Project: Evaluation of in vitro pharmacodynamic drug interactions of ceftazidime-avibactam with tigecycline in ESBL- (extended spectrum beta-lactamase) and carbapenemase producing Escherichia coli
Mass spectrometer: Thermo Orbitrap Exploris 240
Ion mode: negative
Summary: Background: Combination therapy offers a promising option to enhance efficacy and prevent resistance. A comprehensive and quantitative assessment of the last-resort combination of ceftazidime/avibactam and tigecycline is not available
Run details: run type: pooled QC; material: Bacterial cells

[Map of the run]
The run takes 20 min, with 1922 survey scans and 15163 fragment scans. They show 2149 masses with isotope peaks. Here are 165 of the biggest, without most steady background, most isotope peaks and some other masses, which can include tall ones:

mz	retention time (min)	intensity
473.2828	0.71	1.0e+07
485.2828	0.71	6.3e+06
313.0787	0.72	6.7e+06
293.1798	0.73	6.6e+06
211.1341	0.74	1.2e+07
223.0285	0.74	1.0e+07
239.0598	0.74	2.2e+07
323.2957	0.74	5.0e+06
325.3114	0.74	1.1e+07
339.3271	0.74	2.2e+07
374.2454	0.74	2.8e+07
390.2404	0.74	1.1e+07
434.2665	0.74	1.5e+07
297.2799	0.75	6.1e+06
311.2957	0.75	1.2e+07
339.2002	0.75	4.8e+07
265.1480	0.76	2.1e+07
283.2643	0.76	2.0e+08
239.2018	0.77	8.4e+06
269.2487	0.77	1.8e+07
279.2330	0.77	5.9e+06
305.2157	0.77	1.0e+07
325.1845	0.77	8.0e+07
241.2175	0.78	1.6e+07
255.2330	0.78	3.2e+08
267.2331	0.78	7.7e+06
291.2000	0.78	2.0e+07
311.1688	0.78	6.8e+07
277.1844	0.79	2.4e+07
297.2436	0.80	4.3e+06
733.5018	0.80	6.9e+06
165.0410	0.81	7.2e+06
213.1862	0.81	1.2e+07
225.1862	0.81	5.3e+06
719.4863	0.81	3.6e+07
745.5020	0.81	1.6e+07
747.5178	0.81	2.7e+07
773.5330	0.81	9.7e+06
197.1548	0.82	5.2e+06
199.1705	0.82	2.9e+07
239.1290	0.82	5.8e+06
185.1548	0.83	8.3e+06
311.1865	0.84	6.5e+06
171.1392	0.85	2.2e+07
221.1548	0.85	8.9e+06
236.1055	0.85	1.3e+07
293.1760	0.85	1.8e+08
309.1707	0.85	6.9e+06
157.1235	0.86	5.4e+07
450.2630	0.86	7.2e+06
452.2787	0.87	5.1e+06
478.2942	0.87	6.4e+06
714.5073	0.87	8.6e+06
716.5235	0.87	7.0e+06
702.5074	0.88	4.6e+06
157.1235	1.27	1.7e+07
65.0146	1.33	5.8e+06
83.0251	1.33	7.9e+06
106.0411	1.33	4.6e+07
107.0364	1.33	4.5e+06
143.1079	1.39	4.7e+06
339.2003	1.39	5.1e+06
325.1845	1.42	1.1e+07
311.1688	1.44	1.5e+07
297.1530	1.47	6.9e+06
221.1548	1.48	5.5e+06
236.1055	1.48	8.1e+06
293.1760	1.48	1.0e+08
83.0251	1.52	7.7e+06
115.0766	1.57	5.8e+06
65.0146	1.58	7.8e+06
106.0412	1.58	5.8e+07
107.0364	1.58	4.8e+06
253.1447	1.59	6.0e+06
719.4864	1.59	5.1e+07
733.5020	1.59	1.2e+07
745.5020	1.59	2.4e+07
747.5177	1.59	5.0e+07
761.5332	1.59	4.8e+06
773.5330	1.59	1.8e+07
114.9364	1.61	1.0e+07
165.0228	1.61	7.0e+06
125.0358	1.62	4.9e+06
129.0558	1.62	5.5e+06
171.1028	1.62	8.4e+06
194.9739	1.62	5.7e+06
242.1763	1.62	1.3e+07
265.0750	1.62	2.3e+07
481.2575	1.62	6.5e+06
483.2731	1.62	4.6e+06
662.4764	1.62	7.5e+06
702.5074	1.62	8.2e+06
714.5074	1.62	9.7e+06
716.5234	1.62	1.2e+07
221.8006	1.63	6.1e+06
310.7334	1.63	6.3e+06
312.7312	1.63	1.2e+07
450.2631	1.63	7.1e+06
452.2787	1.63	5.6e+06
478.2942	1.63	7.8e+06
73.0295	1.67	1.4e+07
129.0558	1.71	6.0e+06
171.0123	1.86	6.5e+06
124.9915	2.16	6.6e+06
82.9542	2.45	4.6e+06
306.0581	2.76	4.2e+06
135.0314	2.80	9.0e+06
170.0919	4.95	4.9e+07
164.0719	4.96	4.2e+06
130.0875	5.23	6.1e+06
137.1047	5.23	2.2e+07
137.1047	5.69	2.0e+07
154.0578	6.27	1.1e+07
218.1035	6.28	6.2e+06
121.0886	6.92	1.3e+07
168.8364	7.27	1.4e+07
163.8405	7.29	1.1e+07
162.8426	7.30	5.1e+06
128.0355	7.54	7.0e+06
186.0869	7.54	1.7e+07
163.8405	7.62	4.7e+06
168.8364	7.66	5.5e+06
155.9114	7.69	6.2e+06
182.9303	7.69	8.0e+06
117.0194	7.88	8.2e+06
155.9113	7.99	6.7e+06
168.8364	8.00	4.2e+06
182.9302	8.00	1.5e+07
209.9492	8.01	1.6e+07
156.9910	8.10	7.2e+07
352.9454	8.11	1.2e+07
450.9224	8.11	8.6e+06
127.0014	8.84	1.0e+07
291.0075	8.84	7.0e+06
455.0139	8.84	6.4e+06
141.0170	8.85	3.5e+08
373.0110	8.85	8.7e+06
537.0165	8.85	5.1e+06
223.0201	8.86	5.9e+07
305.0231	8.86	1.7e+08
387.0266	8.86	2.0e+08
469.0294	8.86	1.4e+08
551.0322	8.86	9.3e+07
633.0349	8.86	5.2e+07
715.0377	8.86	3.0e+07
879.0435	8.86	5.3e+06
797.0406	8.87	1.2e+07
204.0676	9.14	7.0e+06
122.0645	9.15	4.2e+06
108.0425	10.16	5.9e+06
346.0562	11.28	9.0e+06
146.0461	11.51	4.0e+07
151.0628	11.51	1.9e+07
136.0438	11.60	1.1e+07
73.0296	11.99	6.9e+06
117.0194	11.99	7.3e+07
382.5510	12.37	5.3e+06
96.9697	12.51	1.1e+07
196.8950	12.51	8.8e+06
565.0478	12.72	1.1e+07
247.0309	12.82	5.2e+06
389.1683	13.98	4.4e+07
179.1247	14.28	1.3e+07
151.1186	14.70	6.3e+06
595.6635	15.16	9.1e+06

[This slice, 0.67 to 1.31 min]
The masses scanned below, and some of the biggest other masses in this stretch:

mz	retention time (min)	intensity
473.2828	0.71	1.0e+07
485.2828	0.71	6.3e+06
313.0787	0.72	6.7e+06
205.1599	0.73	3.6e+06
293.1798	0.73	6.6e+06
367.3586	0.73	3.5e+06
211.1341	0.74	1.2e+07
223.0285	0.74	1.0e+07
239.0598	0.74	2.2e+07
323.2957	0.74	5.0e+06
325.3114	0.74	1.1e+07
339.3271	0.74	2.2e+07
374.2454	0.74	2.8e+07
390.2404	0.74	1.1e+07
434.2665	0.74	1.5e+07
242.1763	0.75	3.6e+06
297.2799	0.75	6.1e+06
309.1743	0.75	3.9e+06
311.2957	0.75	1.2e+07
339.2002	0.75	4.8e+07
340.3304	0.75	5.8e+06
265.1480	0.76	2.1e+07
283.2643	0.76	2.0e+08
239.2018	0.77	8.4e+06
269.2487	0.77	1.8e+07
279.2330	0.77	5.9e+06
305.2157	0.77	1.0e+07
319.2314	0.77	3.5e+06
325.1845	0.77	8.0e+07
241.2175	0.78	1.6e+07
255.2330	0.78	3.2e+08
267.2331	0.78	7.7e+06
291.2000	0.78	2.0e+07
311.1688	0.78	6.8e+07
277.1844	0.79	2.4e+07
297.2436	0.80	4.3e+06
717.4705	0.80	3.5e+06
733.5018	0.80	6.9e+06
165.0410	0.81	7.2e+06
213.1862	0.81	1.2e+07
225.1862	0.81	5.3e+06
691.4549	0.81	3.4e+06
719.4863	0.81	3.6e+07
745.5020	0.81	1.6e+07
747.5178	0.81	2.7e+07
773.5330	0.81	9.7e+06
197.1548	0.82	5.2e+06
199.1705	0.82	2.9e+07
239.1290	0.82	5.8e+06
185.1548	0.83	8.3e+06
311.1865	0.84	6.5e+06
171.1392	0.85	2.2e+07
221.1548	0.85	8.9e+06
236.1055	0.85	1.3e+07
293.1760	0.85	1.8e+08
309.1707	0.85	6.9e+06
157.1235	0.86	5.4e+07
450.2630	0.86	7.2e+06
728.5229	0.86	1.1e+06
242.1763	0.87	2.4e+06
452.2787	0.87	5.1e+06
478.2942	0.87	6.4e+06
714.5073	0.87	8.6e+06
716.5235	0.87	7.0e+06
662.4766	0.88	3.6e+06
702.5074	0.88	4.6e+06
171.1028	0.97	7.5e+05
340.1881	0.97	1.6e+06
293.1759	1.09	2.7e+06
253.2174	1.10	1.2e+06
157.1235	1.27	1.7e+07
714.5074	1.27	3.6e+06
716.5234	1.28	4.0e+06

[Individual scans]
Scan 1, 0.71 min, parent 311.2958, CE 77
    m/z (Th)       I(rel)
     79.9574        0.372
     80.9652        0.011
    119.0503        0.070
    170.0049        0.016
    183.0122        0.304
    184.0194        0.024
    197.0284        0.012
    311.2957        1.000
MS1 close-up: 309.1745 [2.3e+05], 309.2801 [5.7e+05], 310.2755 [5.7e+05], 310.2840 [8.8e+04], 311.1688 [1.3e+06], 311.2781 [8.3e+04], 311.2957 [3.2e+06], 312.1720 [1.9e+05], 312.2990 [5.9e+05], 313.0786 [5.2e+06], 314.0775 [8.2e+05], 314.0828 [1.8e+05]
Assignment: Ion C20H39O2-, likely [M-H]- of C20H40O2; structure open.

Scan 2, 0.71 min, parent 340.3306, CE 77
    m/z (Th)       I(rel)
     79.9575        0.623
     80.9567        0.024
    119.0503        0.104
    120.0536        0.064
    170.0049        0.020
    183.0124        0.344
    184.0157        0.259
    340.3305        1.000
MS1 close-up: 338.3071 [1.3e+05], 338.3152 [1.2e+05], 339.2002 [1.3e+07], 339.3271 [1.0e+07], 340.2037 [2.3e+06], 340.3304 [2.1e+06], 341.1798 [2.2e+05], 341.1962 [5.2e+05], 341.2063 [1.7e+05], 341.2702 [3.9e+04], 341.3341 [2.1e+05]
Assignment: Tentative composition C22H43O2-. What was isolated is the M+1 isotope of that ion. The spectrum may be mixed.

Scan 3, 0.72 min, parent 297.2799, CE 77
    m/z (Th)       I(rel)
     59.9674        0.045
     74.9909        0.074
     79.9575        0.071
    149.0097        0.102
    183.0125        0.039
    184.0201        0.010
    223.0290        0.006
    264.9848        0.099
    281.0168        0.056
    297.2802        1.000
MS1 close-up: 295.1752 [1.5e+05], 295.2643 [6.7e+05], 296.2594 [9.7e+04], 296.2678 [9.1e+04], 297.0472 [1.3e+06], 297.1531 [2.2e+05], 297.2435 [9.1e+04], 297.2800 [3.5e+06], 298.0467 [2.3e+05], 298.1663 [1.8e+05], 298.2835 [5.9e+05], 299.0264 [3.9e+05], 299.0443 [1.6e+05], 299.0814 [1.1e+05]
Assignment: Composition C19H37O2-; not identified further.

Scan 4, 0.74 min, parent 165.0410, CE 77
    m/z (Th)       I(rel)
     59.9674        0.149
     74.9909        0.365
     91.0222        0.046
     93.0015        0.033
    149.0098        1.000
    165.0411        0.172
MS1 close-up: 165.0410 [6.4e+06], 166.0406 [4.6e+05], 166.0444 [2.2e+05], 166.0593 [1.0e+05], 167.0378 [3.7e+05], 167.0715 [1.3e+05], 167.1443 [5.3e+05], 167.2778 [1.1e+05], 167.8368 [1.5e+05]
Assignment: Candidate ion formulas, none certain: C6H13OS2- 0.39.

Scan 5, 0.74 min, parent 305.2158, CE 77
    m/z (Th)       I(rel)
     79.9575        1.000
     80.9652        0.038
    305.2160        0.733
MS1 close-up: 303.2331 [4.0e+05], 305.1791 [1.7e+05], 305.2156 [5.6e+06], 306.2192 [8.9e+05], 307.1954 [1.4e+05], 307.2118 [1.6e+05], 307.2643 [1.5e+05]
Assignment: Likely 1-Hexadecanesulfonic acid, CCCCCCCCCCCCCCCCS(=O)(=O)O or a close isomer (C16H34O3S, [M-H]-). Class: Organic sulfonic acids and derivatives.

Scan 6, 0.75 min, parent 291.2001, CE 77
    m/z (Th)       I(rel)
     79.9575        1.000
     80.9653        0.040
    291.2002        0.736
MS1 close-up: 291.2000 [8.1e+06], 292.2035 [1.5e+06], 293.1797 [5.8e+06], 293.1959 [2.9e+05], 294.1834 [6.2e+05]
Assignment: Ion C15H31O3S-, likely [M-H]- of C15H32O3S; structure open.
Peak assignments: 291.2002 = C15H31O3S- (precursor); 80.9653 = HO3S-

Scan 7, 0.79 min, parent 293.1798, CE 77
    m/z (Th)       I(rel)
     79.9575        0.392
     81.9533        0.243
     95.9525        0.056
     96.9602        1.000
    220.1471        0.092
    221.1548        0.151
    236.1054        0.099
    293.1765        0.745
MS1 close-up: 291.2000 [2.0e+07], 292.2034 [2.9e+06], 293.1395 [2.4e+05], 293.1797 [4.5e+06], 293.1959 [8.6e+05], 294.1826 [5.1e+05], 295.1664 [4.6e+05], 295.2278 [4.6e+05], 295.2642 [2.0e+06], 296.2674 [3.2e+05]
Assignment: Candidate ion formulas, none certain: C14H29O4S- 0.19.

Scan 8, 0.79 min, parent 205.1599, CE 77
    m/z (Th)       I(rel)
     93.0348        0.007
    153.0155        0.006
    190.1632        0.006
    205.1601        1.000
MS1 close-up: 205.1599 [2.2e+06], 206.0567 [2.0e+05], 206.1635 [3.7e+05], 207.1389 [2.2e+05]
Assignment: Composition C14H21O-; not identified further.

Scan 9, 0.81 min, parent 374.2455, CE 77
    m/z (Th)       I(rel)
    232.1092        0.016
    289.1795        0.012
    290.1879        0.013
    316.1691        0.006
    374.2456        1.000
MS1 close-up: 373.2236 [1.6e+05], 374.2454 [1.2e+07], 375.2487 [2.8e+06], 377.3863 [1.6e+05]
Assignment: Tentatively CC(C)(C)C(=O)Nc1cc(NC(=O)C(C)(C)C)cc(NC(=O)C(C)(C)C)c1 (C21H33N3O3, [M-H]-). Class: Benzene and substituted derivatives.
Peak assignments: 374.2456 = C21H32N3O3- (precursor); 290.1879 = C16H24N3O2- loss of C5H8O; 289.1795 = C16H23N3O2-•; 232.1092 = C12H14N3O2-
Ranked candidates for C21H33N3O3 [M-H]-: 0.55 CC(C)(C)C(=O)Nc1cc(NC(=O)C(C)(C)C)cc(NC(=O)C(C)(C)C)c1; 0.45 other

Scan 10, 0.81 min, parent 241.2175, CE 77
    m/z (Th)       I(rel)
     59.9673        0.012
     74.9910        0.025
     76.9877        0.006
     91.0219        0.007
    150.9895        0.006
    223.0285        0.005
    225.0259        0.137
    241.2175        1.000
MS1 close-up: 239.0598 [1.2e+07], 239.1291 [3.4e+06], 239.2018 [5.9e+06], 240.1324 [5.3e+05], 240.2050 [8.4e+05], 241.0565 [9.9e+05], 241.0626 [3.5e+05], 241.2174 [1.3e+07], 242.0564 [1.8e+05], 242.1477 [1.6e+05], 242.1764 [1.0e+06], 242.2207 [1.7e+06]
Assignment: Tentative composition C15H29O2-.

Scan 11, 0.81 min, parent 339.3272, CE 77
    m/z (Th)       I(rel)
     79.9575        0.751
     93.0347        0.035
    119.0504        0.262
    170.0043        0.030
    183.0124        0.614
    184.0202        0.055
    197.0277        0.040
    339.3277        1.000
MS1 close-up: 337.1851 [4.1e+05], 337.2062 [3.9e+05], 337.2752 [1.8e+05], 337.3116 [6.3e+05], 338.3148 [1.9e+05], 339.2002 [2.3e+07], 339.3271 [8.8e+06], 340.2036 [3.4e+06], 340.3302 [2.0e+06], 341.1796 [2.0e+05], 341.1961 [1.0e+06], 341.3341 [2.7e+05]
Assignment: Tentative composition C22H43O2-. The spectrum may be mixed.

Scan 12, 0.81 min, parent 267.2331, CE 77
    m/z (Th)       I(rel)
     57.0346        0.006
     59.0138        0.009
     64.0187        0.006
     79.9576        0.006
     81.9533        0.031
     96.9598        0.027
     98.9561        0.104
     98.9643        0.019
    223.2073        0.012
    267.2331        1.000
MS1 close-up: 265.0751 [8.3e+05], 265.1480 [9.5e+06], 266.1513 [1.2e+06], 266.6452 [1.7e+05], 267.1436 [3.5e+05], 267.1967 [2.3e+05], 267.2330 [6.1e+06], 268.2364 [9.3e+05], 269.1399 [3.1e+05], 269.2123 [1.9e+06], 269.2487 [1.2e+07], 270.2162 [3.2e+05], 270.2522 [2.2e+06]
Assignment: Composition C17H31O2-; not identified further. Possibly formed in the source.

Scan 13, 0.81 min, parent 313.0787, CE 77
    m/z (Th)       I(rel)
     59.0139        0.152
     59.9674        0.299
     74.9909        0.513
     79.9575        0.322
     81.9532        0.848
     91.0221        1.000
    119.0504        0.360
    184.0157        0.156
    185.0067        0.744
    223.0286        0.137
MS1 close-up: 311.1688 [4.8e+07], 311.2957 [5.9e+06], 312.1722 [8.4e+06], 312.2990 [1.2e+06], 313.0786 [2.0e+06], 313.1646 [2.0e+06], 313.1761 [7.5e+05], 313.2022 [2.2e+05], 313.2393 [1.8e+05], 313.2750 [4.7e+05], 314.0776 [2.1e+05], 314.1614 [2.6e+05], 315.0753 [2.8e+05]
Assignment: No confident match or formula. The spectrum may be mixed.

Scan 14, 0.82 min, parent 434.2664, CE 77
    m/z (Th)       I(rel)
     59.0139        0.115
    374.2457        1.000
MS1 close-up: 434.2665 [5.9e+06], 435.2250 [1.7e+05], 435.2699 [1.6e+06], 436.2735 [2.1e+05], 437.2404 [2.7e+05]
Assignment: Appears at about the same time as scan 9, and the two masses fit one molecule, C21H33N3O3, as [M-H]- there and [M+CH3COO]- here. So this ion is probably C23H36N3O5-.
Peak assignments: 374.2457 = C21H32N3O3- loss of C2H4O2; 59.0139 = C2H3O2-
Ranked candidates for C21H33N3O3 [M+CH3COO]-: 0.49 CC(C)(C)C(=O)Nc1cc(NC(=O)C(C)(C)C)cc(NC(=O)C(C)(C)C)c1; 0.04 N-[3,5-bis(3-methylbutanoylamino)phenyl]-3-methylbutanamide, CC(C)CC(=O)Nc1cc(NC(=O)CC(C)C)cc(NC(=O)CC(C)C)c1; 0.47 other

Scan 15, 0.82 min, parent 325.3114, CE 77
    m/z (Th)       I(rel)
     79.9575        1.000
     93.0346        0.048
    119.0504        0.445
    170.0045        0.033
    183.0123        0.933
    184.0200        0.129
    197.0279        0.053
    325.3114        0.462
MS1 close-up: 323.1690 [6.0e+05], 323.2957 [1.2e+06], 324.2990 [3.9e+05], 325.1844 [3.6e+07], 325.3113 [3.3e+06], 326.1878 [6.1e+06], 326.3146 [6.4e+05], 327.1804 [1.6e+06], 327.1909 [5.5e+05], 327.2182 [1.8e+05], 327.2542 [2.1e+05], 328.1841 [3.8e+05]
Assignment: Tentative composition C21H41O2-. The spectrum may be mixed.

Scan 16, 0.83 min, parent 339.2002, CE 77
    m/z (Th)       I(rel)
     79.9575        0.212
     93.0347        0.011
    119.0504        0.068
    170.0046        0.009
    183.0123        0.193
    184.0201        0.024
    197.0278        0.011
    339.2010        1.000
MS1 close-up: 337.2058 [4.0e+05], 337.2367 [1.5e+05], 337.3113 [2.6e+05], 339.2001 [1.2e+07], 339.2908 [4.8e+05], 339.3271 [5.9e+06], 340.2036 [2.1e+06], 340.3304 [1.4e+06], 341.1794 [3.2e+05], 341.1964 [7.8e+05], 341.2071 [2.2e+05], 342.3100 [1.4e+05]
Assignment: Probably not a sample metabolite as such: calcium adduct ion, CaC13H35N2O3S-.

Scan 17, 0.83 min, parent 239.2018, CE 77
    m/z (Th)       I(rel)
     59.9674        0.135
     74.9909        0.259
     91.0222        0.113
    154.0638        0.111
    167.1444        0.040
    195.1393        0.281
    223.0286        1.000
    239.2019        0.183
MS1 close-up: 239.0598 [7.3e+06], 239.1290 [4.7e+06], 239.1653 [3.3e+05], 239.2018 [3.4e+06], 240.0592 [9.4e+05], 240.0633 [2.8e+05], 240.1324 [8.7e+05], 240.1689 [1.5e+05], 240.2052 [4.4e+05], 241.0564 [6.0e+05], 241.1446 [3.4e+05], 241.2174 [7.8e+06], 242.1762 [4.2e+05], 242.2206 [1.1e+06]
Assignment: Composition C15H27O2-; not identified further. Some main peaks are unassigned, so the spectrum may be mixed. The spectrum may be mixed.

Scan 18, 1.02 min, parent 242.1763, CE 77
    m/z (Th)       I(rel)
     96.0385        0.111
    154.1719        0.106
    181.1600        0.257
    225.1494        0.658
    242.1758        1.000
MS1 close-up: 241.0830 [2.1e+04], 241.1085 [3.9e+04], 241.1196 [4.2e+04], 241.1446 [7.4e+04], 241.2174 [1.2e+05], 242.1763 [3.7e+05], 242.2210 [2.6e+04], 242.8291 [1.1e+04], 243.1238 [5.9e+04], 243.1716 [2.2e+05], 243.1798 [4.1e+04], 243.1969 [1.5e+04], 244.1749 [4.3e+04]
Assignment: Composition C13H24NO3-; not identified further.
Peak assignments: 242.1758 = C13H24NO3- (precursor); 225.1494 = C13H21O3- loss of NH3; 181.1600 = C12H21O- loss of CH3NO2
Ranked candidates for C13H25NO3 [M-H]-: 0.06 2-amino-8-oxotridecanoic acid, CCCCCC(=O)CCCCCC(N)C(=O)O; 0.04 Val-C8:0, CCCCCCCC(=O)NC(C(=O)O)C(C)C; 0.90 other

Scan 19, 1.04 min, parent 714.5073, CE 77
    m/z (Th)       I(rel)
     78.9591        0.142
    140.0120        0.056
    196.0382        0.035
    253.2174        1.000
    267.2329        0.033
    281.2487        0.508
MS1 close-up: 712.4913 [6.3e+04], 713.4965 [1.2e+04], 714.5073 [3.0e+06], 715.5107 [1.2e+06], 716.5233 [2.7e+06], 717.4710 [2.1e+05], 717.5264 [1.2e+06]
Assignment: Lipid: PE 16:1_18:1 (C39H74NO8P, [M-H]-).
Peak assignments: 281.2487 = C18H33O2-; 253.2174 = C16H29O2-; 140.0120 = C2H7NO4P-; 78.9591 = O3P-

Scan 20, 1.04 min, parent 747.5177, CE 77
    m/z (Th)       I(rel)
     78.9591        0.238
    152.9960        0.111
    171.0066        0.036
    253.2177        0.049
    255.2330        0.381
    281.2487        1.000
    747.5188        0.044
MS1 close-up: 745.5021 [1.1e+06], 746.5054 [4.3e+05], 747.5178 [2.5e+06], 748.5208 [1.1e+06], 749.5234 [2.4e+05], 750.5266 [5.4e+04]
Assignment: The fragments point to phosphatidylglycerol (or its isomer BMP): PG 16:0_18:1, C40H77O10P, [M-H]-. Chain lengths come from the fragments; sn-positions and double-bond positions are open.
Peak assignments: 747.5188 = C40H76O10P- (precursor); 281.2487 = C18H33O2-; 255.2330 = C16H31O2-; 253.2177 = C16H29O2-; 152.9960 = C3H6O5P-; 78.9591 = O3P-

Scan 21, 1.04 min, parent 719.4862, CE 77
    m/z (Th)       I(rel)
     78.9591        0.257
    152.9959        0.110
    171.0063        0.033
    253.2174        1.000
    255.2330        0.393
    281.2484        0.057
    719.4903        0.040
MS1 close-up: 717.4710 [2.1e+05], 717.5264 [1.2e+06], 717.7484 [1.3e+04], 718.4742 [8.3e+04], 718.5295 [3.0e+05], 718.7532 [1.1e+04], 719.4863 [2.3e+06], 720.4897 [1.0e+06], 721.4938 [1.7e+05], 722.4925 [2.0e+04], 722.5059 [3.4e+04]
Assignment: PG 16:0_16:1, C38H73O10P, [M-H]-; phosphatidylglycerol (or its isomer BMP) by its class-specific fragments. Double-bond positions are not determined.
Peak assignments: 719.4903 = C38H72O10P- (precursor); 281.2484 = C18H33O2-; 255.2330 = C16H31O2-; 253.2174 = C16H29O2-; 152.9959 = C3H6O5P-; 78.9591 = O3P-

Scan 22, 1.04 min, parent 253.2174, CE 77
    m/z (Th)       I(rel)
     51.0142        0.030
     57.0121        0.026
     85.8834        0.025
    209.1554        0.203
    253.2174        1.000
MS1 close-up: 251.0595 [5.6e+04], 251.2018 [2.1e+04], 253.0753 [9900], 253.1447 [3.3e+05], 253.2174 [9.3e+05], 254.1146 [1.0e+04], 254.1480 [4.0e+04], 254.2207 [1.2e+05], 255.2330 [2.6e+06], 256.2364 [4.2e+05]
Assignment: Composition C16H29O2-; not identified further. Possibly formed in the source.
Peak assignments: 253.2174 = C16H29O2- (precursor); 209.1554 = C13H21O2- loss of C3H8

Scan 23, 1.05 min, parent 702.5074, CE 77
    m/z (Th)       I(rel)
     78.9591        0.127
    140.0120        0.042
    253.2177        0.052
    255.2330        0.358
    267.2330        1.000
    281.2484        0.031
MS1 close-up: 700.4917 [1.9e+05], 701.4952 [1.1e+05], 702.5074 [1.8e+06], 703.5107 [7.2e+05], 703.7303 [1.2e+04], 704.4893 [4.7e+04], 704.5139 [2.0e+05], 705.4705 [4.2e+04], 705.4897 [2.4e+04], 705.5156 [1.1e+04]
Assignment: [M-H]- of PE 16:0_17:1, C38H74NO8P (rule-based lipid annotation).
Peak assignments: 267.2330 = C17H31O2-; 255.2330 = C16H31O2-; 253.2177 = C16H29O2-; 140.0120 = C2H7NO4P-; 78.9591 = O3P-

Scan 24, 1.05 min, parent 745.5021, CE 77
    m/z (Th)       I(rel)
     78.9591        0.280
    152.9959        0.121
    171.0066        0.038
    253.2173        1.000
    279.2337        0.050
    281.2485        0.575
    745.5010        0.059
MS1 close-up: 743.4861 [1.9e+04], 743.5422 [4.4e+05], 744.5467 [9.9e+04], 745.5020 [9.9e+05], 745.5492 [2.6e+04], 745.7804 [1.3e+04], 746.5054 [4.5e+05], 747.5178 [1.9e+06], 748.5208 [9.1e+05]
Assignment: The fragments point to phosphatidylglycerol (or its isomer BMP): PG 16:1_18:1, C40H75O10P, [M-H]-.
Peak assignments: 745.5010 = C40H74O10P- (precursor); 281.2485 = C18H33O2-; 279.2337 = C18H31O2-; 253.2173 = C16H29O2-; 152.9959 = C3H6O5P-; 78.9591 = O3P-

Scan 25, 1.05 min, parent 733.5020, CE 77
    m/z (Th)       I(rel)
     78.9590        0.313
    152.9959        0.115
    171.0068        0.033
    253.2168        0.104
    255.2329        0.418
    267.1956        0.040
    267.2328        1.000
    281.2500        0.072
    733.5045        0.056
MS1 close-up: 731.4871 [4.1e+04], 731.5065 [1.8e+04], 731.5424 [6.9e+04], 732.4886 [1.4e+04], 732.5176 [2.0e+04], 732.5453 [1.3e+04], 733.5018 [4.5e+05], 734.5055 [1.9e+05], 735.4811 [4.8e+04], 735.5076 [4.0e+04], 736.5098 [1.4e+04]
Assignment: Level 3: PG 16:0_17:1 | C39H75O10P | [M-H]-.
Peak assignments: 733.5045 = C39H74O10P- (precursor); 267.2328 = C17H31O2-; 255.2329 = C16H31O2-; 253.2168 = C16H29O2-; 152.9959 = C3H6O5P-; 78.9590 = O3P-

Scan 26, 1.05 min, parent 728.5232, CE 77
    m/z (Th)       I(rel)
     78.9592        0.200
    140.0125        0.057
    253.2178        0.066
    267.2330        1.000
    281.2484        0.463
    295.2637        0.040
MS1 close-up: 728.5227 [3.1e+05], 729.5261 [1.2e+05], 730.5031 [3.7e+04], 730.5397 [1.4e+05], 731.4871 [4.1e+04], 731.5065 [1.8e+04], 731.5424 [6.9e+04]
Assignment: [M-H]- of PE 17:1_18:1, C40H76NO8P (rule-based lipid annotation).
Peak assignments: 281.2484 = C18H33O2-; 267.2330 = C17H31O2-; 253.2178 = C16H29O2-; 140.0125 = C2H7NO4P-; 78.9592 = O3P-

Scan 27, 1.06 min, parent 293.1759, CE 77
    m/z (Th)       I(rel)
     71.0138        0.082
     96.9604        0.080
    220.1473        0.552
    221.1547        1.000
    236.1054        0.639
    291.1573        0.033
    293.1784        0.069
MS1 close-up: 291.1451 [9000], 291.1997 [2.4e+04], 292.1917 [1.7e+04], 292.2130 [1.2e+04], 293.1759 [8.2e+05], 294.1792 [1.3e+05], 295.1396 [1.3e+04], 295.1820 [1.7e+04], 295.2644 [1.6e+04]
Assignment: Level 4: C17H25O4-.
Peak assignments: 293.1784 = C17H25O4- (precursor); 236.1054 = C13H16O4-•; 221.1547 = C14H21O2- loss of C3H4O2; 220.1473 = C14H20O2-•; 71.0138 = C3H3O2-

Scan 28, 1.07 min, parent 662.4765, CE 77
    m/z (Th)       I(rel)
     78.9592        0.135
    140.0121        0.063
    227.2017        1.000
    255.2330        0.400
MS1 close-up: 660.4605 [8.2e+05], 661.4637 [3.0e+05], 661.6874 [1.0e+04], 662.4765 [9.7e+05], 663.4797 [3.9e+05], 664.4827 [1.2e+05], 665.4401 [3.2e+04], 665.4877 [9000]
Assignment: [M-H]- of PE 14:0_16:0, C35H70NO8P (rule-based lipid annotation). The spectrum gives chain length, not branching or attachment site.
Peak assignments: 255.2330 = C16H31O2-; 227.2017 = C14H27O2-; 140.0121 = C2H7NO4P-; 78.9592 = O3P-

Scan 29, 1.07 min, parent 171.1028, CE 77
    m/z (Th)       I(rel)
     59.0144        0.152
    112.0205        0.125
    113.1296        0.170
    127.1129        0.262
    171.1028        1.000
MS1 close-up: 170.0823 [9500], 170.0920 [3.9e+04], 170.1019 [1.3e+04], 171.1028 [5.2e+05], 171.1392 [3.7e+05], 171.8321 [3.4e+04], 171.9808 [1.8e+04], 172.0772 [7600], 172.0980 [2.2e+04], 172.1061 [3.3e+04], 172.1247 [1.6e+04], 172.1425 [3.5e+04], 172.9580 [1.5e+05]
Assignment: Composition C9H15O3-; not identified further.
Peak assignments: 171.1028 = C9H15O3- (precursor); 127.1129 = C8H15O- loss of CO2; 59.0144 = C2H3O2-

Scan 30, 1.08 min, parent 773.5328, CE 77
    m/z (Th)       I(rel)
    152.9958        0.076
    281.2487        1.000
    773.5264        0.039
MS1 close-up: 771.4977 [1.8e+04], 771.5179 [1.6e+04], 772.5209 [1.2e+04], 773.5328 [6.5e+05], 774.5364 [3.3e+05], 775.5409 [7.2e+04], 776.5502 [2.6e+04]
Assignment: phosphatidylglycerol (or its isomer BMP); PG 18:1_18:1; C42H79O10P; [M-H]-.
Peak assignments: 773.5264 = C42H78O10P- (precursor); 281.2487 = C18H33O2-; 152.9958 = C3H6O5P-

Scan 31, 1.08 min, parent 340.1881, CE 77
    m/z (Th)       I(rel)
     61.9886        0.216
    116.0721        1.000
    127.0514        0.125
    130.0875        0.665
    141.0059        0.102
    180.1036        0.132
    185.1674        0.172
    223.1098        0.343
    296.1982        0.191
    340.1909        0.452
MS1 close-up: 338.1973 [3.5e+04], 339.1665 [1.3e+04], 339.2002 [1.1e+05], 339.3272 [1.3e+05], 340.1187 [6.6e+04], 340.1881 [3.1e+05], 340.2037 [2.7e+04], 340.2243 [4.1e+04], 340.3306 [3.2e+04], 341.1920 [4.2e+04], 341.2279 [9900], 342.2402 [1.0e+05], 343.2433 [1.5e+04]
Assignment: Composition C16H26N3O5-; not identified further.
Peak assignments: 340.1909 = C16H26N3O5- (precursor); 296.1982 = C15H26N3O3- loss of CO2; 223.1098 = C11H15N2O3-; 180.1036 = C10H14NO2-; 130.0875 = C6H12NO2-; 127.0514 = C5H7N2O2-; 116.0721 = C5H10NO2-

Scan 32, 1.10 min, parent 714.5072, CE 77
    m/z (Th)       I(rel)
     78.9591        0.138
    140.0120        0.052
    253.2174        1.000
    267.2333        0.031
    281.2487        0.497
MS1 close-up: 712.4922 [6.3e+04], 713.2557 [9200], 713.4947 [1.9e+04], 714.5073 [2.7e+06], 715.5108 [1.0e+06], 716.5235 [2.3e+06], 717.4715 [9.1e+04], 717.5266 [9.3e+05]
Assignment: Fragments are those of a phosphatidylethanolamine. Mass fits PE 16:1_18:1, C39H74NO8P, as [M-H]-.
Peak assignments: 281.2487 = C18H33O2-; 253.2174 = C16H29O2-; 140.0120 = C2H7NO4P-; 78.9591 = O3P-

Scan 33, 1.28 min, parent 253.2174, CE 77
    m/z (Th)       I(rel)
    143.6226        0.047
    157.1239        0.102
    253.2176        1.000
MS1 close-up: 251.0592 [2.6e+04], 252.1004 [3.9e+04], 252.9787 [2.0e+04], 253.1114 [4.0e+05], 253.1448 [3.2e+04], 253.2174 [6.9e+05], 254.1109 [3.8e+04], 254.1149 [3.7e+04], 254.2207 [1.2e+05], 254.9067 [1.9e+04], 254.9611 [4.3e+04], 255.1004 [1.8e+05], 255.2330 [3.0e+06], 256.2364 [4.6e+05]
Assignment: Ion C16H29O2-, likely [M-H]- of C16H30O2; structure open. This scan alone may not settle the call.
Peak assignments: 253.2176 = C16H29O2- (precursor); 157.1239 = C9H17O2- loss of C7H12

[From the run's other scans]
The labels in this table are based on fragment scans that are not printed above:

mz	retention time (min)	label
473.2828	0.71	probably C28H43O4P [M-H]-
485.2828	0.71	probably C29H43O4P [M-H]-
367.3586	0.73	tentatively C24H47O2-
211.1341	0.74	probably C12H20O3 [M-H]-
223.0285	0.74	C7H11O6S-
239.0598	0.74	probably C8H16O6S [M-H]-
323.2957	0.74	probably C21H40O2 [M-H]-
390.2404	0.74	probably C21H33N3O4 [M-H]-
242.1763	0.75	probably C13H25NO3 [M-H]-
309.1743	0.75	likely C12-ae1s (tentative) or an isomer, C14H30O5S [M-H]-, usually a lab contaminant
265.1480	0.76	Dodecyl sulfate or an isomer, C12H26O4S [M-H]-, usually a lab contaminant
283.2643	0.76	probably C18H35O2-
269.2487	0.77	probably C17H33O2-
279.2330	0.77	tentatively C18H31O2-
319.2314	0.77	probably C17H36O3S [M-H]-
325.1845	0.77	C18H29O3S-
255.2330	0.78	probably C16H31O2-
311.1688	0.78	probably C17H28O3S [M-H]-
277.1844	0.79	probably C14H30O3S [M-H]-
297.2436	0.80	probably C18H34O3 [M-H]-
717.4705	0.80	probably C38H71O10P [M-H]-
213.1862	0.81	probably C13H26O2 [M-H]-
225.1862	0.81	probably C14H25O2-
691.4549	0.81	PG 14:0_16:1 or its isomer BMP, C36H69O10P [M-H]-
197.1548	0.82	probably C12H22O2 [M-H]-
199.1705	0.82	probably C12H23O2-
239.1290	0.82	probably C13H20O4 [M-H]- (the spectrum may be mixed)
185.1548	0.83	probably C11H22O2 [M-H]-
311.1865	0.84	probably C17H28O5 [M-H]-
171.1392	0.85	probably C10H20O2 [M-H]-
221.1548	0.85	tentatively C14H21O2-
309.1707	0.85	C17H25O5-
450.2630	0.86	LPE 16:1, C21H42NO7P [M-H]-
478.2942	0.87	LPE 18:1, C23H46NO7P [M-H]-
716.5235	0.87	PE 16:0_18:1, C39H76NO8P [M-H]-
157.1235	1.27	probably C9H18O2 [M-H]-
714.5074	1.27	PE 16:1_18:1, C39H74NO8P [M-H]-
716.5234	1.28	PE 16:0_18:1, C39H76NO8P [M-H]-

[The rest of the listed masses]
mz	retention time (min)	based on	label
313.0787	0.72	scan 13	unknown
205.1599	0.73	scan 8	probably C14H21O-
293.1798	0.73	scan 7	unknown
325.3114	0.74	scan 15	tentatively C21H41O2- (the spectrum may be mixed)
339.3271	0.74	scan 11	tentatively C22H43O2- (the spectrum may be mixed)
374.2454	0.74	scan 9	tentatively CC(C)(C)C(=O)Nc1cc(NC(=O)C(C)(C)C)cc(NC(=O)C(C)(C)C)c1, C21H33N3O3 [M-H]-, usually a lab contaminant
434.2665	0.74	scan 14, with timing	probably [M+CH3COO]- of the molecule that gives 374.2454 (C21H33N3O3), usually a lab contaminant
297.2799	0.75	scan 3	probably C19H37O2-
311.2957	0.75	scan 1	probably C20H40O2 [M-H]-
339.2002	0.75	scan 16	probably a calcium adduct ion
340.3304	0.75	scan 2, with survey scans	probably an isotope peak of 339.3271
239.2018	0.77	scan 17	probably C15H27O2- (the spectrum may be mixed)
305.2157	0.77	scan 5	likely 1-Hexadecanesulfonic acid or an isomer, C16H34O3S [M-H]-, usually a lab contaminant
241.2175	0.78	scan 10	tentatively C15H29O2-
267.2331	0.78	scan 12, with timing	C17H31O2-, probably an in-source fragment of the molecule that gives 733.5018 (PG 16:0_17:1 or its isomer BMP)
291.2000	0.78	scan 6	probably C15H32O3S [M-H]-
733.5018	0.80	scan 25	PG 16:0_17:1 or its isomer BMP, C39H75O10P [M-H]-
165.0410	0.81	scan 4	unknown
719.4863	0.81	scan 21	PG 16:0_16:1 or its isomer BMP, C38H73O10P [M-H]-
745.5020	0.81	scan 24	PG 16:1_18:1 or its isomer BMP, C40H75O10P [M-H]-
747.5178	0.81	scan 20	PG 16:0_18:1 or its isomer BMP, C40H77O10P [M-H]-
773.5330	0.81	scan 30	PG 18:1_18:1 or its isomer BMP, C42H79O10P [M-H]-
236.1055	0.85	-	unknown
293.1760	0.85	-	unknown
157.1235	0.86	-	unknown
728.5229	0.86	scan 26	PE 17:1_18:1, C40H76NO8P [M-H]-
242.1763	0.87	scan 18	C13H24NO3-
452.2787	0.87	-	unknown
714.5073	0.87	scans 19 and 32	PE 16:1_18:1, C39H74NO8P [M-H]-
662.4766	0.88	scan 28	PE 14:0_16:0, C35H70NO8P [M-H]-
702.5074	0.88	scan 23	PE 16:0_17:1, C38H74NO8P [M-H]-
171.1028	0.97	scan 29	C9H15O3-
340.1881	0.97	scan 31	C16H26N3O5-
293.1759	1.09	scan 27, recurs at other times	C17H25O4- (perhaps background, or a peak's tail)
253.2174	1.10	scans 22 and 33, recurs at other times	probably C16H30O2 [M-H]- (perhaps background, or a peak's tail)

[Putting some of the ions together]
- At 0.74 min, 2 masses probably come from one molecule, tentatively CC(C)(C)C(=O)Nc1cc(NC(=O)C(C)(C)C)cc(NC(=O)C(C)(C)C)c1 (C21H33N3O3), usually a lab contaminant: 374.2454 [M-H]- and 434.2665 [M+CH3COO]-.
- At 0.80 min, 2 masses probably come from one molecule, PG 16:0_17:1 or its isomer BMP (C39H75O10P): 733.5018 [M-H]- and 267.2331 fragment.